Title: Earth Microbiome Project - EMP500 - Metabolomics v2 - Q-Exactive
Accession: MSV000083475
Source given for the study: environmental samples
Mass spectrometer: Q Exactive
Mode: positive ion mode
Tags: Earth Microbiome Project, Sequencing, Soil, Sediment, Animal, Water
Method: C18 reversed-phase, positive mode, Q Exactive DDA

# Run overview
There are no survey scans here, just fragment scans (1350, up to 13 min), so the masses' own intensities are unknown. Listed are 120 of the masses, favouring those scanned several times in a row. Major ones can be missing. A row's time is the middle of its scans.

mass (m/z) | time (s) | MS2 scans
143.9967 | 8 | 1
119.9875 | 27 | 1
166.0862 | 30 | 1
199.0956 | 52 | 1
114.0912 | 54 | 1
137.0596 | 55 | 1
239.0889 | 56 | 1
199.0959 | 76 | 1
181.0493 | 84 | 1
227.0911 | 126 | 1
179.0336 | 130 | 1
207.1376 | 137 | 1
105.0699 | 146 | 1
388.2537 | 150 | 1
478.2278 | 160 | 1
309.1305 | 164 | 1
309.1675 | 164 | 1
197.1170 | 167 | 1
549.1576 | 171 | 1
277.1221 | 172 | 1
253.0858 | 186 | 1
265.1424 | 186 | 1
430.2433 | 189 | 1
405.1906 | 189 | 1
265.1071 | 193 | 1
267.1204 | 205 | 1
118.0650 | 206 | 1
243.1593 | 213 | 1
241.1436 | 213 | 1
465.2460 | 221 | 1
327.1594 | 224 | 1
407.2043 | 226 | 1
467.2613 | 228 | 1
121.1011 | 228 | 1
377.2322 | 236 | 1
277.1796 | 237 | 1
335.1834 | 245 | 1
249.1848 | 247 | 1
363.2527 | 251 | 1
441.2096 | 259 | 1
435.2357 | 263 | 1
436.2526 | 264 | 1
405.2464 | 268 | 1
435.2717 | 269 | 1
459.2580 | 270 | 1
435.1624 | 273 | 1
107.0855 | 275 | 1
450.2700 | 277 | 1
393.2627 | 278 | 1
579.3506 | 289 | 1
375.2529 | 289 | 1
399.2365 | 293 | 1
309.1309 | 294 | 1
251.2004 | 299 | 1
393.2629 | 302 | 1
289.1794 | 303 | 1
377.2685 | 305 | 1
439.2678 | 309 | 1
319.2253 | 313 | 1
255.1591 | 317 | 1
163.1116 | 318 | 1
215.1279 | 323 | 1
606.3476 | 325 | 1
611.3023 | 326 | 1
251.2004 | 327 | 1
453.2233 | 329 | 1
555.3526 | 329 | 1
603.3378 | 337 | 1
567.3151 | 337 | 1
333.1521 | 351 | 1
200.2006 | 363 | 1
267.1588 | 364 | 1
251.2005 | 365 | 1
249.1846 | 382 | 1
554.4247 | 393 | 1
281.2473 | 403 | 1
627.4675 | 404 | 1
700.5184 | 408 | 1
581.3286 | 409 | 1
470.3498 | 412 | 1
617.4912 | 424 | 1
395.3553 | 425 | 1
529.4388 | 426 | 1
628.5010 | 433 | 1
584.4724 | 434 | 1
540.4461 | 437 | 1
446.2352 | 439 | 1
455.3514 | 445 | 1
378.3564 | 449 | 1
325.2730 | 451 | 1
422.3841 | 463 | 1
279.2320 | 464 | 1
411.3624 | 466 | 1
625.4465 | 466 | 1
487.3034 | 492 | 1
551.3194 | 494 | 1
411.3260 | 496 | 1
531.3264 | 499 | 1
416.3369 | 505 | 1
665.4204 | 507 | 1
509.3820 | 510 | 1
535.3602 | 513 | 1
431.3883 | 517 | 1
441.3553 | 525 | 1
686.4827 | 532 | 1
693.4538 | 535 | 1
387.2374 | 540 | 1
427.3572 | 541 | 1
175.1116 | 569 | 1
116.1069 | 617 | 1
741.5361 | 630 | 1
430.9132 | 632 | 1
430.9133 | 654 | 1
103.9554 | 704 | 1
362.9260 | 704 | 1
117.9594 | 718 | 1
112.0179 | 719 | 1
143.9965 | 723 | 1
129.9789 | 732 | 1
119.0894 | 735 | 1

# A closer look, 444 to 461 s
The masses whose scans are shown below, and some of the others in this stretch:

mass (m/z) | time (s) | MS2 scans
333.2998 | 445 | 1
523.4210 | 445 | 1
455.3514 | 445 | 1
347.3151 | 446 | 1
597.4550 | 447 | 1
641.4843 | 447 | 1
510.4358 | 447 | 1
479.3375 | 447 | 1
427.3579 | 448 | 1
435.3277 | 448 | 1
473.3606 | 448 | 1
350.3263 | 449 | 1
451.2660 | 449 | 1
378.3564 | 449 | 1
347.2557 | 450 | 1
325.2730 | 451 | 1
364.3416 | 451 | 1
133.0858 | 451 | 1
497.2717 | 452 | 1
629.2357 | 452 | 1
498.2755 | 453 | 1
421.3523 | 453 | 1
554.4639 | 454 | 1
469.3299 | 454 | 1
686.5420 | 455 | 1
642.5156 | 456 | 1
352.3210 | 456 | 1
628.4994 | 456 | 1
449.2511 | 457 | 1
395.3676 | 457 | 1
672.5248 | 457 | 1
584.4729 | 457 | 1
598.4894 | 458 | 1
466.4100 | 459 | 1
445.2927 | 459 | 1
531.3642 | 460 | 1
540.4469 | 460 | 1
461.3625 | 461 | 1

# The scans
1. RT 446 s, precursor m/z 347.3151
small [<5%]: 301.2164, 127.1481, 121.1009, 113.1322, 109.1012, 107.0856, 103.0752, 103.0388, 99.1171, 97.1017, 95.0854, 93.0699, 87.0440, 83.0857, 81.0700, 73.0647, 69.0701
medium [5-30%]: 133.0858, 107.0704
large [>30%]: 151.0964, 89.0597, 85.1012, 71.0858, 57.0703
Likely 2-[2-(2-tetradecoxyethoxy)ethoxy]ethanol, CCCCCCCCCCCCCCOCCOCCOCCO or a close isomer (C20H42O4, [M+H]+).
Assigned peaks:
- 151.0964 C6H15O4+
- 107.0704 C4H11O3+
- 103.0388 C4H7O3+
- 85.1012 C6H13+
- 83.0857 C6H11+
- 71.0858 C5H11+
- 57.0703 C4H9+

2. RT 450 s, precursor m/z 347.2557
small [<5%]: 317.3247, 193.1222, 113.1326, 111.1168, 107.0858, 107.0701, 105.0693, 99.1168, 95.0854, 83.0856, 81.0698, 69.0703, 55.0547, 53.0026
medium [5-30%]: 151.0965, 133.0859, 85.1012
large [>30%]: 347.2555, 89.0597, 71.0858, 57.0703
The ion is C20H36NaO3+. Another ion of the same compound would help confirm this.
Assigned peaks:
- 347.2555 C20H36NaO3+ precursor
- 107.0701 C4H11O3+
- 99.1168 C7H15+
- 85.1012 C6H13+
- 71.0858 C5H11+
- 69.0703 C5H9+
- 57.0703 C4H9+

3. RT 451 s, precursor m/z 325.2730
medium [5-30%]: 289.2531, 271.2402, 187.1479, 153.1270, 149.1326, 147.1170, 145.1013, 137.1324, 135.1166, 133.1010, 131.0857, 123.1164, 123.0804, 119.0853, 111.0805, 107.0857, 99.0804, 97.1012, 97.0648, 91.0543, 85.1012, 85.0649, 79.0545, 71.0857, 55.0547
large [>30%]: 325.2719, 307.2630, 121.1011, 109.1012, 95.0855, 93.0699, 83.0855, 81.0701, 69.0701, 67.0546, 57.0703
Level 3: related to the [M+H-H2O]+ ion of 8-hydroxy-8-(3-octyloxiran-2-yl)octanoic acid, CCCCCCCCC1OC1C(O)CCCCCCC(=O)O, with +C2H4 (+28.0313 Da). That gives C20H37O3+. Reads as C2H4 more (chain two carbons longer, or two methyls). The link is tentative.
Assigned peaks:
- 325.2719 C20H37O3+ precursor
- 307.2630 C20H35O2+ (loss of H2O)
- 289.2531 C20H33O+ (loss of 2 H2O)
- 153.1270 C10H17O+
- 149.1326 C11H17+
- 147.1170 C11H15+
- 137.1324 C10H17+
- 135.1166 C10H15+
- 133.1010 C10H13+
- 131.0857 C10H11+
- 123.1164 C9H15+
- 123.0804 C8H11O+
- 119.0853 C9H11+
- 111.0805 C7H11O+
- 109.1012 C8H13+
- 107.0857 C8H11+
- 97.1012 C7H13+
- 97.0648 C6H9O+
- 95.0855 C7H11+
- 93.0699 C7H9+
- 85.1012 C6H13+
- 85.0649 C5H9O+
- 83.0855 C6H11+
- 81.0701 C6H9+
- 79.0545 C6H7+
- 71.0857 C5H11+
- 69.0701 C5H9+
- 67.0546 C5H7+
- 57.0703 C4H9+
- 55.0547 C4H7+

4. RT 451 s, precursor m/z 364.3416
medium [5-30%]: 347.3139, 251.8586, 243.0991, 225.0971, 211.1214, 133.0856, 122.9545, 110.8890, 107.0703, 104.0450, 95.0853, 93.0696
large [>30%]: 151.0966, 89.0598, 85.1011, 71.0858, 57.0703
Comes out with scan 1, and together they fit one molecule, C20H42O4, as [M+H]+ there and [M+NH4]+ here. So this ion is probably C20H46NO4+.
Structure candidates for C20H42O4 [M+NH4]+, most likely first:
- 0.44 2-[2-(2-tetradecoxyethoxy)ethoxy]ethanol, CCCCCCCCCCCCCCOCCOCCOCCO
- 0.56 none of these
Assigned peaks:
- 151.0966 C6H15O4+
- 107.0703 C4H11O3+
- 95.0853 C7H11+
- 93.0696 C7H9+
- 85.1011 C6H13+
- 71.0858 C5H11+
- 57.0703 C4H9+

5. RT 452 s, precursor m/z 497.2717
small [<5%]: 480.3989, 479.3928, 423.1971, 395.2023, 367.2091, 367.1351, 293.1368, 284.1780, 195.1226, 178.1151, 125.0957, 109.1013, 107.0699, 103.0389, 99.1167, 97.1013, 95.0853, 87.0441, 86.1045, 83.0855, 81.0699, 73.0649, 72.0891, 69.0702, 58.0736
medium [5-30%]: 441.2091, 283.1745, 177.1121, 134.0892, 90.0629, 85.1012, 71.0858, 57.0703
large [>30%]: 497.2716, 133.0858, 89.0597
Likely formula C24H42O9 ([M+Na]+, ion C24H42NaO9+).
Assigned peaks:
- 497.2716 C24H42NaO9+ precursor
- 441.2091 C20H34NaO9+ (loss of C4H8)
- 283.1745 C12H27O7+
- 177.1121 C8H17O4+
- 133.0858 C6H13O3+
- 99.1167 C7H15+
- 97.1013 C7H13+
- 89.0597 C4H9O2+
- 85.1012 C6H13+
- 83.0855 C6H11+
- 71.0858 C5H11+
- 69.0702 C5H9+
- 57.0703 C4H9+

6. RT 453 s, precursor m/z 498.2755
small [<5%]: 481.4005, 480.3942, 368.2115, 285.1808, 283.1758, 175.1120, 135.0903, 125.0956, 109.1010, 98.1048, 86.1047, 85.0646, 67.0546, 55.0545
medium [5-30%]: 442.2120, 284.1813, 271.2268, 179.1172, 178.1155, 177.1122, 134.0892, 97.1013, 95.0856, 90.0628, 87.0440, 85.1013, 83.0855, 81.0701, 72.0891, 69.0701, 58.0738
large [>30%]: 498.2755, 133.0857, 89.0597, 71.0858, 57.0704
Likely formula C24H42O9 ([M+Na]+, ion C24H42NaO9+). What was isolated is the M+1 isotope of that ion.

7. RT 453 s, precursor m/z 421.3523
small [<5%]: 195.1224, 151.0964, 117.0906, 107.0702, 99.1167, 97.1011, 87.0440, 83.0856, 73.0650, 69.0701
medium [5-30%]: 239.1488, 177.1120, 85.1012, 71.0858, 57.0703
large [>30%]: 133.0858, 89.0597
Likely formula C23H48O6 ([M+H]+, ion C23H49O6+).
Structure candidates for C23H48O6 [M+H]+, most likely first:
- 0.48 2-[2-[2-[2-(2-tridecoxyethoxy)ethoxy]ethoxy]ethoxy]ethanol, CCCCCCCCCCCCCOCCOCCOCCOCCOCCO
- 0.52 none of these
Assigned peaks:
- 239.1488 C10H23O6+
- 85.1012 C6H13+
- 71.0858 C5H11+
- 57.0703 C4H9+

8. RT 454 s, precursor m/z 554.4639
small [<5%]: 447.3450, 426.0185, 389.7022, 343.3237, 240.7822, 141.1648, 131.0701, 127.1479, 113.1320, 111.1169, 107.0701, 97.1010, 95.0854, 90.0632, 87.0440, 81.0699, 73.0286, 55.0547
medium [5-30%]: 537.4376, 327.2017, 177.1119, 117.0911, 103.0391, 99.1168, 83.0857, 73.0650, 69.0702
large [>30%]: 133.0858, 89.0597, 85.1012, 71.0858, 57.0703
Likely formula C29H60O8 ([M+NH4]+, ion C29H64NO8+).
Assigned peaks:
- 327.2017 C14H31O8+
- 117.0911 C6H13O2+
- 113.1320 C8H17+
- 103.0391 C4H7O3+
- 99.1168 C7H15+
- 87.0440 C4H7O2+
- 85.1012 C6H13+
- 83.0857 C6H11+
- 73.0650 C4H9O+
- 71.0858 C5H11+
- 69.0702 C5H9+
- 57.0703 C4H9+

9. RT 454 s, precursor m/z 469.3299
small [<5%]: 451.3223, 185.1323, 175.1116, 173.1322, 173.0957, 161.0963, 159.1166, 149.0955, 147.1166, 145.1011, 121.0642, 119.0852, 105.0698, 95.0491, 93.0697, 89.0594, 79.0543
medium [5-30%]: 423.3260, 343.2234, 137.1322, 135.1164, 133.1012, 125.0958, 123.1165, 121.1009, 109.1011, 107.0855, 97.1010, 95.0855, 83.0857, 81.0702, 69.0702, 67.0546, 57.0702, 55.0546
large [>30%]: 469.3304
Level 3: related to the [M+H-H2O]+ ion of enoxolone, CC1(C(=O)O)CCC2(C)CCC3(C)C(=CC(=O)C4C5(C)CCC(O)C(C)(C)C5CCC43C)C2C1, with +O (+15.9949 Da). Ion formula C30H45O4+. The scaffold is a hypothesis.
Assigned peaks:
- 469.3304 C30H45O4+ precursor
- 423.3260 C29H43O2+ (loss of CH2O2)
- 185.1323 C14H17+
- 175.1116 C12H15O+
- 173.1322 C13H17+
- 173.0957 C12H13O+
- 161.0963 C11H13O+
- 159.1166 C12H15+
- 149.0955 C10H13O+
- 147.1166 C11H15+
- 145.1011 C11H13+
- 135.1164 C10H15+
- 133.1012 C10H13+
- 125.0958 C8H13O+
- 123.1165 C9H15+
- 121.0642 C8H9O+
- 119.0852 C9H11+
- 109.1011 C8H13+
- 107.0855 C8H11+
- 105.0698 C8H9+
- 95.0855 C7H11+
- 95.0491 C6H7O+
- 93.0697 C7H9+
- 83.0857 C6H11+
- 81.0702 C6H9+
- 79.0543 C6H7+
- 69.0702 C5H9+
- 67.0546 C5H7+
- 55.0546 C4H7+

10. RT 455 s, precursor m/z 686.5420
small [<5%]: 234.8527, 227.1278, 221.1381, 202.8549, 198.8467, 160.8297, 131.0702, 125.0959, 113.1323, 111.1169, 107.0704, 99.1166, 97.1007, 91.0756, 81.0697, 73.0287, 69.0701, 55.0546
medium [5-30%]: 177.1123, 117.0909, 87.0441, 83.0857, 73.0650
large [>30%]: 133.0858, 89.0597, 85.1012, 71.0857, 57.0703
[M+NH4]+ of C35H72O11; a weak lead is CCCCCCCCCCCCCCCOCCOCCOCCOCCOCCOCCOCCOCCOCCOCCO or something close to it.
Structure candidates for C35H72O11 [M+NH4]+, most likely first:
- 0.32 CCCCCCCCCCCCCCCOCCOCCOCCOCCOCCOCCOCCOCCOCCOCCO
- 0.68 none of these
Assigned peaks:
- 177.1123 C8H17O4+
- 133.0858 C6H13O3+
- 117.0909 C6H13O2+
- 99.1166 C7H15+
- 97.1007 C7H13+
- 89.0597 C4H9O2+
- 87.0441 C4H7O2+
- 85.1012 C6H13+
- 83.0857 C6H11+
- 73.0650 C4H9O+
- 73.0287 C3H5O2+
- 71.0857 C5H11+
- 69.0701 C5H9+
- 57.0703 C4H9+

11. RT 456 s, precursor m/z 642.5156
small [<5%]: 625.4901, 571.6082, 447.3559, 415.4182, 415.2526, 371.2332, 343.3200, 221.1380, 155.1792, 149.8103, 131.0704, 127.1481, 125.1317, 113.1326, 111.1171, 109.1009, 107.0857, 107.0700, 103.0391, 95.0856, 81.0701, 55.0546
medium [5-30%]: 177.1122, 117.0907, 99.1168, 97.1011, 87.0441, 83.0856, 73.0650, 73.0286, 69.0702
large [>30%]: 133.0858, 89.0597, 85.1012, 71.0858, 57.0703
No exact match. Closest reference: Polidocanol, CCCCCCCCCCCCOCCOCCOCCOCCOCCOCCOCCOCCOCCO ([M+NH4]+ 600.4681), shifted by +42.0470 (+C3H6). So [M+NH4]+ of C33H68O10. Likely change: C3H6 more (longer chain). The formula is firmer than the structure.
Assigned peaks:
- 625.4901 C33H69O10+ (loss of NH3)
- 415.2526 C18H39O10+
- 343.3200 C21H43O3+
- 221.1380 C10H21O5+
- 177.1122 C8H17O4+
- 155.1792 C11H23+
- 133.0858 C6H13O3+
- 131.0704 C6H11O3+
- 127.1481 C9H19+
- 125.1317 C9H17+
- 117.0907 C6H13O2+
- 113.1326 C8H17+
- 111.1171 C8H15+
- 107.0700 C4H11O3+
- 99.1168 C7H15+
- 97.1011 C7H13+
- 89.0597 C4H9O2+
- 87.0441 C4H7O2+
- 85.1012 C6H13+
- 83.0856 C6H11+
- 73.0650 C4H9O+
- 71.0858 C5H11+
- 69.0702 C5H9+
- 57.0703 C4H9+
- 55.0546 C4H7+

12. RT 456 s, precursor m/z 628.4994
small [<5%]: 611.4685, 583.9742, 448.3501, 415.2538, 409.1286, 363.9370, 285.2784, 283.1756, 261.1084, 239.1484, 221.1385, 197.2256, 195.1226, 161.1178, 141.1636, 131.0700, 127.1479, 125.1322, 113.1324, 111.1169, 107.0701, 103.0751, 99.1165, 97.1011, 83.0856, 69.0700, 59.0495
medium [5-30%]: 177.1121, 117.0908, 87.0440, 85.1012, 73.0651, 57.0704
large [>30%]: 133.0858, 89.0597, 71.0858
Level 3: related to the [M+NH4]+ ion of Polidocanol, CCCCCCCCCCCCOCCOCCOCCOCCOCCOCCOCCOCCOCCO, with +C2H4 (+28.0313 Da). That gives C32H66O10 ([M+NH4]+). Probably C2H4 more (chain two carbons longer, or two methyls); the site is not known.
Assigned peaks:
- 415.2538 C18H39O10+
- 285.2784 C18H37O2+
- 283.1756 C12H27O7+
- 239.1484 C10H23O6+
- 221.1385 C10H21O5+
- 197.2256 C14H29+
- 195.1226 C8H19O5+
- 177.1121 C8H17O4+
- 161.1178 C8H17O3+
- 141.1636 C10H21+
- 133.0858 C6H13O3+
- 131.0700 C6H11O3+
- 127.1479 C9H19+
- 125.1322 C9H17+
- 117.0908 C6H13O2+
- 113.1324 C8H17+
- 111.1169 C8H15+
- 107.0701 C4H11O3+
- 99.1165 C7H15+
- 97.1011 C7H13+
- 89.0597 C4H9O2+
- 87.0440 C4H7O2+
- 85.1012 C6H13+
- 83.0856 C6H11+
- 73.0651 C4H9O+
- 71.0858 C5H11+
- 69.0700 C5H9+
- 57.0704 C4H9+

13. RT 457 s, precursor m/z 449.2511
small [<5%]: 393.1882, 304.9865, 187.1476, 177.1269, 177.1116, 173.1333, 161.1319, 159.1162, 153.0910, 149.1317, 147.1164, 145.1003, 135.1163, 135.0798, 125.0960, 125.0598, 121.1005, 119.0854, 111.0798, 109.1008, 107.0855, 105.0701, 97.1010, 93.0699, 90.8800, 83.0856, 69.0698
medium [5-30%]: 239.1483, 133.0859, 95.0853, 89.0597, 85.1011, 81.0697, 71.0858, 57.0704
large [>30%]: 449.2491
Ion formula probably C23H38NaO7+. This scan alone may not settle the call.
Assigned peaks:
- 449.2491 C23H38NaO7+ precursor
- 393.1882 C19H30NaO7+ (loss of C4H8)
- 239.1483 C10H23O6+
- 187.1476 C14H19+
- 177.1269 C12H17O+
- 177.1116 C8H17O4+
- 173.1333 C13H17+
- 161.1319 C12H17+
- 159.1162 C12H15+
- 153.0910 C9H13O2+
- 149.1317 C11H17+
- 147.1164 C11H15+
- 145.1003 C11H13+
- 135.1163 C10H15+
- 135.0798 C9H11O+
- 133.0859 C6H13O3+
- 125.0960 C8H13O+
- 125.0598 C7H9O2+
- 119.0854 C9H11+
- 111.0798 C7H11O+
- 109.1008 C8H13+
- 107.0855 C8H11+
- 105.0701 C8H9+
- 97.1010 C7H13+
- 95.0853 C7H11+
- 93.0699 C7H9+
- 89.0597 C4H9O2+
- 85.1011 C6H13+
- 83.0856 C6H11+
- 81.0697 C6H9+
- 71.0858 C5H11+
- 69.0698 C5H9+
- 57.0704 C4H9+

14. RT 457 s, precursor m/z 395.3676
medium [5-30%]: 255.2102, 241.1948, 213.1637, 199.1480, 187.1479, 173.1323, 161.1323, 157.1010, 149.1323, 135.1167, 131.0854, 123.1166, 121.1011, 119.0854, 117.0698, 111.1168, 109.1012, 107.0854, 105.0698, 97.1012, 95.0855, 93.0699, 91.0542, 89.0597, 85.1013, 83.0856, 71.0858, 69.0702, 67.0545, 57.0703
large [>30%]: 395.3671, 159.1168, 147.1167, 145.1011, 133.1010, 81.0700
Likely formula C29H50O2 ([M+H-2H2O]+, ion C29H47+).
Assigned peaks:
- 395.3671 C29H47+ precursor
- 255.2102 C19H27+
- 241.1948 C18H25+
- 213.1637 C16H21+
- 199.1480 C15H19+
- 187.1479 C14H19+
- 173.1323 C13H17+
- 161.1323 C12H17+
- 159.1168 C12H15+
- 157.1010 C12H13+
- 149.1323 C11H17+
- 147.1167 C11H15+
- 145.1011 C11H13+
- 135.1167 C10H15+
- 133.1010 C10H13+
- 131.0854 C10H11+
- 123.1166 C9H15+
- 119.0854 C9H11+
- 117.0698 C9H9+
- 111.1168 C8H15+
- 109.1012 C8H13+
- 107.0854 C8H11+
- 105.0698 C8H9+
- 97.1012 C7H13+
- 95.0855 C7H11+
- 93.0699 C7H9+
- 91.0542 C7H7+
- 85.1013 C6H13+
- 83.0856 C6H11+
- 81.0700 C6H9+
- 71.0858 C5H11+
- 69.0702 C5H9+
- 67.0545 C5H7+
- 57.0703 C4H9+

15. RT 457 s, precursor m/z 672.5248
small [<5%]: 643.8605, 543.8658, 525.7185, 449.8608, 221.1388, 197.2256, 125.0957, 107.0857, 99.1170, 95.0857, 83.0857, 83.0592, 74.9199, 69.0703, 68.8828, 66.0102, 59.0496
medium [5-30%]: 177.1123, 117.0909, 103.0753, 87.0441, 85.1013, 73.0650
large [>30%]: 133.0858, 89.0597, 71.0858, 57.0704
[M+NH4]+ of C34H70O11; a weak lead is CCCCCCCCCCCCCCOCCOCCOCCOCCOCCOCCOCCOCCOCCOCCO or something close to it.
Assigned peaks:
- 221.1388 C10H21O5+
- 197.2256 C14H29+
- 177.1123 C8H17O4+
- 133.0858 C6H13O3+
- 125.0957 C8H13O+
- 117.0909 C6H13O2+
- 107.0857 C8H11+
- 103.0753 C5H11O2+
- 99.1170 C7H15+
- 95.0857 C7H11+
- 89.0597 C4H9O2+
- 87.0441 C4H7O2+
- 85.1013 C6H13+
- 83.0857 C6H11+
- 73.0650 C4H9O+
- 71.0858 C5H11+
- 69.0703 C5H9+
- 59.0496 C3H7O+
- 57.0704 C4H9+

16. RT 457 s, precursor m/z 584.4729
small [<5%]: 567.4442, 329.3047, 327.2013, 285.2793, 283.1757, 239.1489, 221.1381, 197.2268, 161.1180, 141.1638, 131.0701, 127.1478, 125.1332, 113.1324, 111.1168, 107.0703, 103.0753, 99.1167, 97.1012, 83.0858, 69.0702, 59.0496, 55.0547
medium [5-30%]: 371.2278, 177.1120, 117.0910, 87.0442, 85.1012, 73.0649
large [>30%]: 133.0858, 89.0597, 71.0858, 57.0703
[M+NH4]+ of C30H62O9; a weak lead is CCCCCCCCCCCCCCOCCOCCOCCOCCOCCOCCOCCOCCO or something close to it.
Assigned peaks:
- 371.2278 C16H35O9+
- 177.1120 C8H17O4+
- 133.0858 C6H13O3+
- 117.0910 C6H13O2+
- 99.1167 C7H15+
- 89.0597 C4H9O2+
- 87.0442 C4H7O2+
- 85.1012 C6H13+
- 73.0649 C4H9O+
- 71.0858 C5H11+
- 57.0703 C4H9+

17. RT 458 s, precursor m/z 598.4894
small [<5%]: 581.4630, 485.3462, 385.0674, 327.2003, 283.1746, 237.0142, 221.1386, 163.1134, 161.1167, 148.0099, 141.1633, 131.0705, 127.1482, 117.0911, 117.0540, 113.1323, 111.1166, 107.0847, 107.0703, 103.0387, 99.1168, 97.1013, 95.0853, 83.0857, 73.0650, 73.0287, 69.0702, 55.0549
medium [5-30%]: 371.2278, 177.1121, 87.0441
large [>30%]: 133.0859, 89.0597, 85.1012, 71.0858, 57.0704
Likely formula C31H64O9 ([M+NH4]+, ion C31H68NO9+).
Assigned peaks:
- 371.2278 C16H35O9+
- 117.0911 C6H13O2+
- 107.0703 C4H11O3+
- 99.1168 C7H15+
- 97.1013 C7H13+
- 87.0441 C4H7O2+
- 85.1012 C6H13+
- 83.0857 C6H11+
- 73.0650 C4H9O+
- 73.0287 C3H5O2+
- 71.0858 C5H11+
- 69.0702 C5H9+
- 57.0704 C4H9+

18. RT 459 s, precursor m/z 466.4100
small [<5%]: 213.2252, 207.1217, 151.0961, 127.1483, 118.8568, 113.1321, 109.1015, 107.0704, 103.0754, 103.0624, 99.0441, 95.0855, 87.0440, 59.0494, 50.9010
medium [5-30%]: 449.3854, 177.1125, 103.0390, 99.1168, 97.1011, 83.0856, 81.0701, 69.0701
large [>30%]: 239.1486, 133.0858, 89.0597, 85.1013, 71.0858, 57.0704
Likely formula C25H52O6 ([M+NH4]+, ion C25H56NO6+). Likely class: Organooxygen compounds.
Structure candidates for C25H52O6 [M+NH4]+, most likely first:
- 0.55 CCCCCCCCCCCCCCCOCCOCCOCCOCCOCCO
- 0.45 none of these
Assigned peaks:
- 239.1486 C10H23O6+
- 207.1217 C9H19O5+
- 109.1015 C8H13+
- 103.0390 C4H7O3+
- 99.1168 C7H15+
- 97.1011 C7H13+
- 85.1013 C6H13+
- 83.0856 C6H11+
- 81.0701 C6H9+
- 71.0858 C5H11+
- 69.0701 C5H9+
- 57.0704 C4H9+

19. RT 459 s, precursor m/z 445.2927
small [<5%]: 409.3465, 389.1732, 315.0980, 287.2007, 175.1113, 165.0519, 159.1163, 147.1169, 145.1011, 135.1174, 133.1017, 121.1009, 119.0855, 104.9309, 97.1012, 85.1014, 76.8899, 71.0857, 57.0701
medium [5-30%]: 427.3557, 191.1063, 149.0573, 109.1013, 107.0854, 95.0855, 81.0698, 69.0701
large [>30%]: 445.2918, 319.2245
Ion formula probably C25H42NaO5+. Another ion of the same compound would help confirm this.
Assigned peaks:
- 445.2918 C25H42NaO5+ precursor
- 319.2245 C18H32NaO3+
- 191.1063 C12H15O2+
- 165.0519 C7H10NaO3+
- 149.0573 C7H10NaO2+
- 147.1169 C11H15+
- 109.1013 C8H13+
- 107.0854 C8H11+
- 95.0855 C7H11+
- 81.0698 C6H9+
- 69.0701 C5H9+

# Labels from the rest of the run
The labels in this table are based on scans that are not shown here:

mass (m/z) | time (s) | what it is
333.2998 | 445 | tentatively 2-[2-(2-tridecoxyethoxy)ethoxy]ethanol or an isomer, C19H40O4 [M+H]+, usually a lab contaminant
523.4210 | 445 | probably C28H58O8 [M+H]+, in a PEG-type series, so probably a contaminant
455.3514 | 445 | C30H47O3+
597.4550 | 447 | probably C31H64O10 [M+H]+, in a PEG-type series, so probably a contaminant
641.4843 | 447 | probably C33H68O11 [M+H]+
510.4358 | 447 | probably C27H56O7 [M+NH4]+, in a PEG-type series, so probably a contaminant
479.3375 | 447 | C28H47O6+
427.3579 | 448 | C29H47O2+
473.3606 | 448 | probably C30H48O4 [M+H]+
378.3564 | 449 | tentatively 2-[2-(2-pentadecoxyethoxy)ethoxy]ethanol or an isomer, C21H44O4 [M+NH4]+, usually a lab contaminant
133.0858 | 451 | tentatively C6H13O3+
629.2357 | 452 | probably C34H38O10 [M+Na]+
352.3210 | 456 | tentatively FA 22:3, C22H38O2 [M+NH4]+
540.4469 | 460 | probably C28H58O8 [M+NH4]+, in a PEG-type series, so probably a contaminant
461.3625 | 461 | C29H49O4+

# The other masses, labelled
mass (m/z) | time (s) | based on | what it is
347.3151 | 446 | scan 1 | likely 2-[2-(2-tetradecoxyethoxy)ethoxy]ethanol or an isomer, C20H42O4 [M+H]+, usually a lab contaminant
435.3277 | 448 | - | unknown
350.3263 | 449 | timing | probably [M+NH4]+ of the molecule that gives 333.2998 (tentatively 2-[2-(2-tridecoxyethoxy)ethoxy]ethanol or an isomer), usually a lab contaminant
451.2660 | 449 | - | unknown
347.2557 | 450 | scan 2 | probably C20H36NaO3+
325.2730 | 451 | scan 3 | C20H37O3+
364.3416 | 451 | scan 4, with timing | probably [M+NH4]+ of the molecule that gives 347.3151 (likely 2-[2-(2-tetradecoxyethoxy)ethoxy]ethanol or an isomer), usually a lab contaminant
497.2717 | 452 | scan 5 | probably C24H42O9 [M+Na]+
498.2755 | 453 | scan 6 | perhaps an isotope peak of C24H42NaO9+
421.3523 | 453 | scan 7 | probably C23H48O6 [M+H]+, in a PEG-type series, so probably a contaminant
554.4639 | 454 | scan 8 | probably C29H60O8 [M+NH4]+, in a PEG-type series, so probably a contaminant
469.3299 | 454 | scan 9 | C30H45O4+
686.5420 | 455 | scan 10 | tentatively CCCCCCCCCCCCCCCOCCOCCOCCOCCOCCOCCOCCOCCOCCOCCO or an isomer, C35H72O11 [M+NH4]+, usually a lab contaminant
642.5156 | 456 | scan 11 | probably C33H68O10 [M+NH4]+, in a PEG-type series, so probably a contaminant
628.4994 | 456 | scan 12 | probably C32H66O10 [M+NH4]+, in a PEG-type series, so probably a contaminant
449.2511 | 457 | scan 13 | tentatively C23H38NaO7+
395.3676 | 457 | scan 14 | probably C29H50O2 [M+H-2H2O]+
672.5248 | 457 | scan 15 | tentatively CCCCCCCCCCCCCCOCCOCCOCCOCCOCCOCCOCCOCCOCCOCCO or an isomer, C34H70O11 [M+NH4]+, usually a lab contaminant
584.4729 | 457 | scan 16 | tentatively CCCCCCCCCCCCCCOCCOCCOCCOCCOCCOCCOCCOCCO or an isomer, C30H62O9 [M+NH4]+, usually a lab contaminant
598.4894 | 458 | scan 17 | probably C31H64O9 [M+NH4]+, in a PEG-type series, so probably a contaminant
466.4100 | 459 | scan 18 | probably C25H52O6 [M+NH4]+, in a PEG-type series, so probably a contaminant
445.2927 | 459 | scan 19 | tentatively C25H42NaO5+
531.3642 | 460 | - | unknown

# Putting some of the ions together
- At 445 s, 2 masses probably come from one molecule, tentatively 2-[2-(2-tridecoxyethoxy)ethoxy]ethanol or an isomer (C19H40O4), usually a lab contaminant: 333.2998 [M+H]+ and 350.3263 [M+NH4]+.
- At 446 s, 2 masses probably come from one molecule, likely 2-[2-(2-tetradecoxyethoxy)ethoxy]ethanol or an isomer (C20H42O4), usually a lab contaminant: 347.3151 [M+H]+ and 364.3416 [M+NH4]+.